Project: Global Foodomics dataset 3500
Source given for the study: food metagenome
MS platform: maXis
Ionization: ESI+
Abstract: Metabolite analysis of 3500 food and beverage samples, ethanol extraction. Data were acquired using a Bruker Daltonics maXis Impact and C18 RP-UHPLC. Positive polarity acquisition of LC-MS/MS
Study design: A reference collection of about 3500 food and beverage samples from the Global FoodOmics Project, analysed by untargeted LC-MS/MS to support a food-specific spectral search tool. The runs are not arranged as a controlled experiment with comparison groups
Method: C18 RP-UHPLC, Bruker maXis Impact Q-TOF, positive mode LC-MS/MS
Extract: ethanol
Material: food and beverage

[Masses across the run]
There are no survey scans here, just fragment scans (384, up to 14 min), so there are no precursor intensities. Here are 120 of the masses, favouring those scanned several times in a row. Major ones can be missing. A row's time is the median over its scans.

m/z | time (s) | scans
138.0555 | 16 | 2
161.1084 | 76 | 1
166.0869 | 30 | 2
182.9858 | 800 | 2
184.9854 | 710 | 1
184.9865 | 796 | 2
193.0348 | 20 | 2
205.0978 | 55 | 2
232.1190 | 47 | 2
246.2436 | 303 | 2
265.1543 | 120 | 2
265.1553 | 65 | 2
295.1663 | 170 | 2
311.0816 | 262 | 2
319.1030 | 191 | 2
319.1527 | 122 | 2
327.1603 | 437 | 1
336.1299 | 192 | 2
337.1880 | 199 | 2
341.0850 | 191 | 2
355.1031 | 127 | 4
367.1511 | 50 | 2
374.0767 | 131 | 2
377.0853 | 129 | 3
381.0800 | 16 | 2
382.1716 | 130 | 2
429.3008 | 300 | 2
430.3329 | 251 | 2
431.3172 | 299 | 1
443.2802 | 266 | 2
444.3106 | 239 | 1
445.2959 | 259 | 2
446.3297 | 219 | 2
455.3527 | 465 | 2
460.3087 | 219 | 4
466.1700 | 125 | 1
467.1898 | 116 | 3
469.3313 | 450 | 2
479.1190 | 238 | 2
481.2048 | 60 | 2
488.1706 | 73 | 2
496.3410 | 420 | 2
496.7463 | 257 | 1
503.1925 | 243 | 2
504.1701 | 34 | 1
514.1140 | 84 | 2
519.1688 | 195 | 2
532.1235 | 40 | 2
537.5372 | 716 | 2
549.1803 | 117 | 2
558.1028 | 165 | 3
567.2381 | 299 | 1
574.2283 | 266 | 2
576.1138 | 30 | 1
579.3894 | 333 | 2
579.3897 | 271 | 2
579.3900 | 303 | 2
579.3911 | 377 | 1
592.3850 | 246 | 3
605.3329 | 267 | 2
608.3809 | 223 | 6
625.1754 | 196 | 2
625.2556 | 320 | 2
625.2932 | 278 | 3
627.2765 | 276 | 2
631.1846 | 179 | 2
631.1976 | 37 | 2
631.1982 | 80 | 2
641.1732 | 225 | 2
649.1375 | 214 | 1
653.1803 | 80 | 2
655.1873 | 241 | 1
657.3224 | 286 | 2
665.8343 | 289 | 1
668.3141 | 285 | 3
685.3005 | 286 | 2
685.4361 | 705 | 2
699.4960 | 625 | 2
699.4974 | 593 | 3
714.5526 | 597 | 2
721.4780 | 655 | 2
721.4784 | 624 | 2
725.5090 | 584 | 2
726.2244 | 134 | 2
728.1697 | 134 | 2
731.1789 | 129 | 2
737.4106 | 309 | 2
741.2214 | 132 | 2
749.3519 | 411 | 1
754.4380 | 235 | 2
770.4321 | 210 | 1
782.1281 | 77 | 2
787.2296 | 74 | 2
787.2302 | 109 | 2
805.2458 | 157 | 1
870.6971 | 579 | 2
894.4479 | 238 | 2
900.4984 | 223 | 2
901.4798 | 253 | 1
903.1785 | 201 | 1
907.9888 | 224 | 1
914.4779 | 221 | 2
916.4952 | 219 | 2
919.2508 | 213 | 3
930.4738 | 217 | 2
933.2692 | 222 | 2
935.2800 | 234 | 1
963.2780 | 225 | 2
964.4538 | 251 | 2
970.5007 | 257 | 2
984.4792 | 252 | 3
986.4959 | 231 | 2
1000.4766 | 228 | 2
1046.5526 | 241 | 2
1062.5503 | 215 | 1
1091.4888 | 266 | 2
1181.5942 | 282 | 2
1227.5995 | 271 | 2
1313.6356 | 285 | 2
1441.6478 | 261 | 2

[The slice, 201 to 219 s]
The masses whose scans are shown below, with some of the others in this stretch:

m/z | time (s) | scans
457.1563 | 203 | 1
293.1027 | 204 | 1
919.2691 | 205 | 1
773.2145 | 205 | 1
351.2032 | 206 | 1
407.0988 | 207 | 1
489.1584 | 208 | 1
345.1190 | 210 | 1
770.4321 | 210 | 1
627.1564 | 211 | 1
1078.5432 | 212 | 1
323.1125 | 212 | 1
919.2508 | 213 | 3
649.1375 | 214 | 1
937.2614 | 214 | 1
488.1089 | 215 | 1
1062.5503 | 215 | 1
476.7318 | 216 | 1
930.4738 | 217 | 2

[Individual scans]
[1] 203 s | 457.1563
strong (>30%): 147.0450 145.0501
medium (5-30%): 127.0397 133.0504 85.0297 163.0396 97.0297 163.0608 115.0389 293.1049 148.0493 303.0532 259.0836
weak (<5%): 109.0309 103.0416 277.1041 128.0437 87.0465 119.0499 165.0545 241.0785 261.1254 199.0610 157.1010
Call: Ion formula probably C17H29O14+.
Peak formulas, by exact mass:
- m/z 85.0297 C4H5O2+
- m/z 97.0297 C5H5O2+
- m/z 115.0389 C5H7O3+
- m/z 127.0397 C6H7O3+
- m/z 133.0504 C5H9O4+
- m/z 145.0501 C6H9O4+
- m/z 147.0450 C9H7O2+
- m/z 163.0396 C9H7O3+
- m/z 163.0608 C6H11O5+
- m/z 259.0836 C11H15O7+
- m/z 293.1049 C15H17O6+

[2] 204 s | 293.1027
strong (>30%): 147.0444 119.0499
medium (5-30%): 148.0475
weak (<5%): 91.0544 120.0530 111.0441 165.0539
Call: The ion is C15H17O6+.
Peak formulas, by exact mass:
- m/z 119.0499 C8H7O+
- m/z 147.0444 C9H7O2+

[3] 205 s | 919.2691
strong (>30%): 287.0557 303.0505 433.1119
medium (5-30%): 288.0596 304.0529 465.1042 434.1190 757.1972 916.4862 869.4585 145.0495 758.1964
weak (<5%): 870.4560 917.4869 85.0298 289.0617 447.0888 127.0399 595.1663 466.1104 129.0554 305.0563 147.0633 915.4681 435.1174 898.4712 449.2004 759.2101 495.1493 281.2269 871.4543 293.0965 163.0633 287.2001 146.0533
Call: No confident formula. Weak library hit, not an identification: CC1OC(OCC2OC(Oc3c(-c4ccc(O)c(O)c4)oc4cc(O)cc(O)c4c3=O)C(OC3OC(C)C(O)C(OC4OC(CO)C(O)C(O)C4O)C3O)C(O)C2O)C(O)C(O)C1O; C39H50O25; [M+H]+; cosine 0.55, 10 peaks.

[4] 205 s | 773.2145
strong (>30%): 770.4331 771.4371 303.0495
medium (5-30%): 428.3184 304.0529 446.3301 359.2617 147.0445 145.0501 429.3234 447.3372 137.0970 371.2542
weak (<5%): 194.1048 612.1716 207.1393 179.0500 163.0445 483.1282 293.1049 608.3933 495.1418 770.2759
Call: Ion formula probably C33H41O21+. Much of the strong signal is not assigned to this ion.

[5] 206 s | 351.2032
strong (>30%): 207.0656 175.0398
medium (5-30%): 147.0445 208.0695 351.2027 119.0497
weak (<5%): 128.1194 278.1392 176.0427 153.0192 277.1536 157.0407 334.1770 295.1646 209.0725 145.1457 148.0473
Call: Ion C17H27N4O4+, likely [M+H]+ of C17H26N4O4; structure open. Likely class: Cinnamic acids and derivatives.
Peak formulas, by exact mass:
- m/z 119.0497 C8H7O+
- m/z 128.1194 C6H14N3+
- m/z 147.0445 C9H7O2+
- m/z 175.0398 C10H7O3+
- m/z 207.0656 C11H11O4+
- m/z 278.1392 C15H20NO4+
- m/z 351.2027 C17H27N4O4+ precursor
Chance of each structure for C17H26N4O4 [M+H]+:
- 11% CNC(=N)NCCCCNC(=O)C=Cc1cc(OC)c(O)c(OC)c1 (in silico)
- 89% other

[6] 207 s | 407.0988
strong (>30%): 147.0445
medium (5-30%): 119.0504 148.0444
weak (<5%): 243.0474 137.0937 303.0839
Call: Ion formula probably C19H19O10+.
Peak formulas, by exact mass:
- m/z 119.0504 C8H7O+
- m/z 147.0445 C9H7O2+

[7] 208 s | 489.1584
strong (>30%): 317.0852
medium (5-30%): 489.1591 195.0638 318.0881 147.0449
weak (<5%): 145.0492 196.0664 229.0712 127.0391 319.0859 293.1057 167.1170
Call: Ion C19H30NaO13+, likely [M+Na]+ of C19H30O13; structure open.
Peak formulas, by exact mass:
- m/z 147.0449 C9H7O2+
- m/z 195.0638 C8H12NaO4+
- m/z 317.0852 C11H18NaO9+
- m/z 489.1591 C19H30NaO13+ precursor

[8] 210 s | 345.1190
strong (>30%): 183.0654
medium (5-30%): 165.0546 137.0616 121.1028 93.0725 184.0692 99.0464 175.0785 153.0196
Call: Ion formula probably C15H21O9+. This ion alone may not settle the call.
Peak formulas, by exact mass:
- m/z 121.1028 C9H13+
- m/z 153.0196 C7H5O4+
- m/z 165.0546 C9H9O3+
- m/z 183.0654 C9H11O4+

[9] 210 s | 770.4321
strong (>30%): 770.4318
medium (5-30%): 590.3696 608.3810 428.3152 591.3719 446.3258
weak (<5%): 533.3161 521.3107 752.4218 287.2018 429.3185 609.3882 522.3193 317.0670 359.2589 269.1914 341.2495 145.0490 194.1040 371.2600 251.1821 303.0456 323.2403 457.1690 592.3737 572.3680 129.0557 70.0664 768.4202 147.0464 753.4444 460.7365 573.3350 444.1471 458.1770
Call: Precursor loses H2O to 752.4218, C6H10O5 to 608.3810, C6H12O6 to 590.3696, C12H20O10 to 446.3258. By mass alone: 129.0557 C6H9O3+. No confident formula. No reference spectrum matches.

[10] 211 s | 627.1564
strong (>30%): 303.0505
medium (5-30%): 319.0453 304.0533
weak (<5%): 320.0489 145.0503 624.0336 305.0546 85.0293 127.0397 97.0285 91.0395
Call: The ion is C27H31O17+. Likely class: Flavonoids.
Peak formulas, by exact mass:
- m/z 303.0505 C15H11O7+
- m/z 319.0453 C15H11O8+
Chance of each structure:
- 17% Delphinidin 3,5-diglucoside, OCC1OC(Oc2cc3c(OC4OC(CO)C(O)C(O)C4O)cc(O)cc3[o+]c2-c2cc(O)c(O)c(O)c2)C(O)C(O)C1O as [M]+
- 8% q-Gal-glu, O=c1c(OC2OC(CO)C(O)C(O)C2O)c(-c2ccc(O)c(O)c2)oc2cc(OC3OC(CO)C(O)C(O)C3O)cc(O)c12 as [M+H]+
- 75% other

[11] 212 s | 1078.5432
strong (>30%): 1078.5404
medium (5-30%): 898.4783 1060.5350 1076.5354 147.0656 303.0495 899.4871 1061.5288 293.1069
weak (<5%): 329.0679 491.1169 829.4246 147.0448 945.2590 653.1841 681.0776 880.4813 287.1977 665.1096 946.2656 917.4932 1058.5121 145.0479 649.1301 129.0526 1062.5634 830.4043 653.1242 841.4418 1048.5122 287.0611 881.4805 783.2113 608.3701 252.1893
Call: Precursor loses H2O to 1060.5350, C6H12O6 to 898.4783. No confident formula. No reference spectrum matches.

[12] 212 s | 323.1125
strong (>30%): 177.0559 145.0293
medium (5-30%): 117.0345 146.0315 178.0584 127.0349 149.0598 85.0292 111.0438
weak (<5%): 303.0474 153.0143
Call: [M+H-H2O]+ of C16H20O8; a weak lead is COc1cc(C=CC(=O)OC2C(C)OC(O)C(O)C2O)ccc1O or something close to it.
Peak formulas, by exact mass:
- m/z 85.0292 C4H5O2+
- m/z 111.0438 C6H7O2+
- m/z 117.0345 C8H5O+
- m/z 145.0293 C9H5O2+
- m/z 149.0598 C9H9O2+
- m/z 177.0559 C10H9O3+
Chance of each structure for C16H20O8 [M+H-H2O]+:
- 23% COc1cc(C=CC(=O)OC2C(C)OC(O)C(O)C2O)ccc1O
- 6% COc1cc(C=CC(=O)OC2C(O)C(C)OC(O)C2O)ccc1O
- 6% COc1cc(C=CC(=O)OC2C(O)OC(C)C(O)C2O)ccc1O
- 65% other

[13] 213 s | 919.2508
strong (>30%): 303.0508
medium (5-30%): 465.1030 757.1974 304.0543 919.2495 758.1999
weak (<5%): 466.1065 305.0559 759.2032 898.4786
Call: [M]+ of C42H47O23; a weak lead is Delphinidin-3-coumaroyl rutinoside-5-glucoside, CC1OC(OCC2OC(Oc3cc4c(OC5OC(CO)C(O)C(O)C5O)cc(O)cc4[o+]c3-c3cc(O)c(O)c(O)c3)C(O)C(O)C2O)C(O)C(O)C1OC(=O)C=Cc1ccc(O)cc1 or something close to it.
Peak formulas, by exact mass:
- m/z 303.0508 C15H11O7+
- m/z 465.1030 C21H21O12+
- m/z 919.2495 C42H47O23+ precursor

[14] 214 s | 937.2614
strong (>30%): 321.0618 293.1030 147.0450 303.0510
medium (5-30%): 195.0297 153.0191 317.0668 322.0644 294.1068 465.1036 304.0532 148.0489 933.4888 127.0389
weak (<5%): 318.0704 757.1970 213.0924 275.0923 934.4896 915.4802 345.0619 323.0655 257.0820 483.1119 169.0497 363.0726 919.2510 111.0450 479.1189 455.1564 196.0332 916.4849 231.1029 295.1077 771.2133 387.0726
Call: Ion C42H49O24+, likely [M+H]+ of C42H48O24; structure open.
Peak formulas, by exact mass:
- m/z 127.0389 C6H7O3+
- m/z 147.0450 C9H7O2+
- m/z 153.0191 C7H5O4+
- m/z 195.0297 C9H7O5+
- m/z 213.0924 C14H13O2+
- m/z 275.0923 C15H15O5+
- m/z 293.1030 C15H17O6+
- m/z 303.0510 C15H11O7+
- m/z 317.0668 C16H13O7+
- m/z 321.0618 C15H13O8+
- m/z 465.1036 C21H21O12+

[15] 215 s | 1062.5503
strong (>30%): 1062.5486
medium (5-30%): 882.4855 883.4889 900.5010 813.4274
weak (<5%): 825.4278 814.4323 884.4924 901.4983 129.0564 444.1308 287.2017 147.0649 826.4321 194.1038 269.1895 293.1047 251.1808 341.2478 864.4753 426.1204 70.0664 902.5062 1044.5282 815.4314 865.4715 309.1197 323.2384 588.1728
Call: Precursor loses C6H10O5 to 900.5010, C6H12O6 to 882.4855. No confident formula. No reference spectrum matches.

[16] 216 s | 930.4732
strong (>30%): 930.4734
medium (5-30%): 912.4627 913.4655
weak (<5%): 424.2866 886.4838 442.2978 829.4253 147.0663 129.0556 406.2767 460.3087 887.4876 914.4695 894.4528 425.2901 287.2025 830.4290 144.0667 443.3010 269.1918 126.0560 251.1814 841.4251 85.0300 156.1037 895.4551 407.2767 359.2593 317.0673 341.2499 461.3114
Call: Ion formula probably C45H72NO19+.
Peak formulas, by exact mass:
- m/z 126.0560 C6H8NO2+
- m/z 129.0556 C6H9O3+
- m/z 144.0667 C6H10NO3+
- m/z 147.0663 C6H11O4+
- m/z 156.1037 C8H14NO2+
- m/z 251.1814 C19H23+
- m/z 269.1918 C19H25O+
- m/z 287.2025 C19H27O2+
- m/z 317.0673 C16H13O7+
- m/z 341.2499 C23H33O2+
- m/z 359.2593 C23H35O3+
- m/z 406.2767 C27H36NO2+
- m/z 407.2767 C31H35+
- m/z 424.2866 C27H38NO3+
- m/z 442.2978 C27H40NO4+
- m/z 460.3087 C27H42NO5+
- m/z 829.4253 C41H65O17+
- m/z 841.4251 C42H65O17+
- m/z 886.4838 C44H72NO17+
- m/z 894.4528 C45H68NO17+
- m/z 912.4627 C45H70NO18+
- m/z 930.4734 C45H72NO19+ precursor

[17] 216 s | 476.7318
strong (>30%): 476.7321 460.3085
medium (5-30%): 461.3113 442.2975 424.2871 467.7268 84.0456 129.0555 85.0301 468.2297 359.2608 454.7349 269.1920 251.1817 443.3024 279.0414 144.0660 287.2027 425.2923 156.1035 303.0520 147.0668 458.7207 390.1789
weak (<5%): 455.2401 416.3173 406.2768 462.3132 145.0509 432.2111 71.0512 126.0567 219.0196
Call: By mass alone: 156.1035 C8H14NO2+, 144.0660 C6H10NO3+, 129.0555 C6H9O3+, 84.0456 C4H6NO+. No confident formula. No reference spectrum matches.

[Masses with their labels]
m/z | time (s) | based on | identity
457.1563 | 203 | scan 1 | tentatively C17H29O14+
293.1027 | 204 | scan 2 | C15H17O6+
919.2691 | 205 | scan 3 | no label
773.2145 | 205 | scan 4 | tentatively C33H41O21+ (the spectrum may be mixed)
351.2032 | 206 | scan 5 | probably C17H26N4O4 [M+H]+
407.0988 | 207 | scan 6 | tentatively C19H19O10+
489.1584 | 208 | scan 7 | probably C19H30O13 [M+Na]+
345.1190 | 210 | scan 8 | tentatively C15H21O9+
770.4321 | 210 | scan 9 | no label
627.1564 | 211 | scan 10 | C27H31O17+
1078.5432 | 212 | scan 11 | no label
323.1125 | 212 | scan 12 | tentatively COc1cc(C=CC(=O)OC2C(C)OC(O)C(O)C2O)ccc1O or an isomer, C16H20O8 [M+H-H2O]+
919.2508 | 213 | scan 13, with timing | tentatively Delphinidin-3-coumaroyl rutinoside-5-glucoside or an isomer, C42H47O23 [M]+, though it may just be [M+H-H2O]+ of the molecule that gives 937.2614 (C42H48O24)
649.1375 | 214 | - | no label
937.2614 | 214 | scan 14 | probably C42H48O24 [M+H]+
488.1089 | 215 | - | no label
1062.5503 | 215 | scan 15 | no label
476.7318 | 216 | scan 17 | no label
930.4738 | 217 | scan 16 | tentatively C45H72NO19+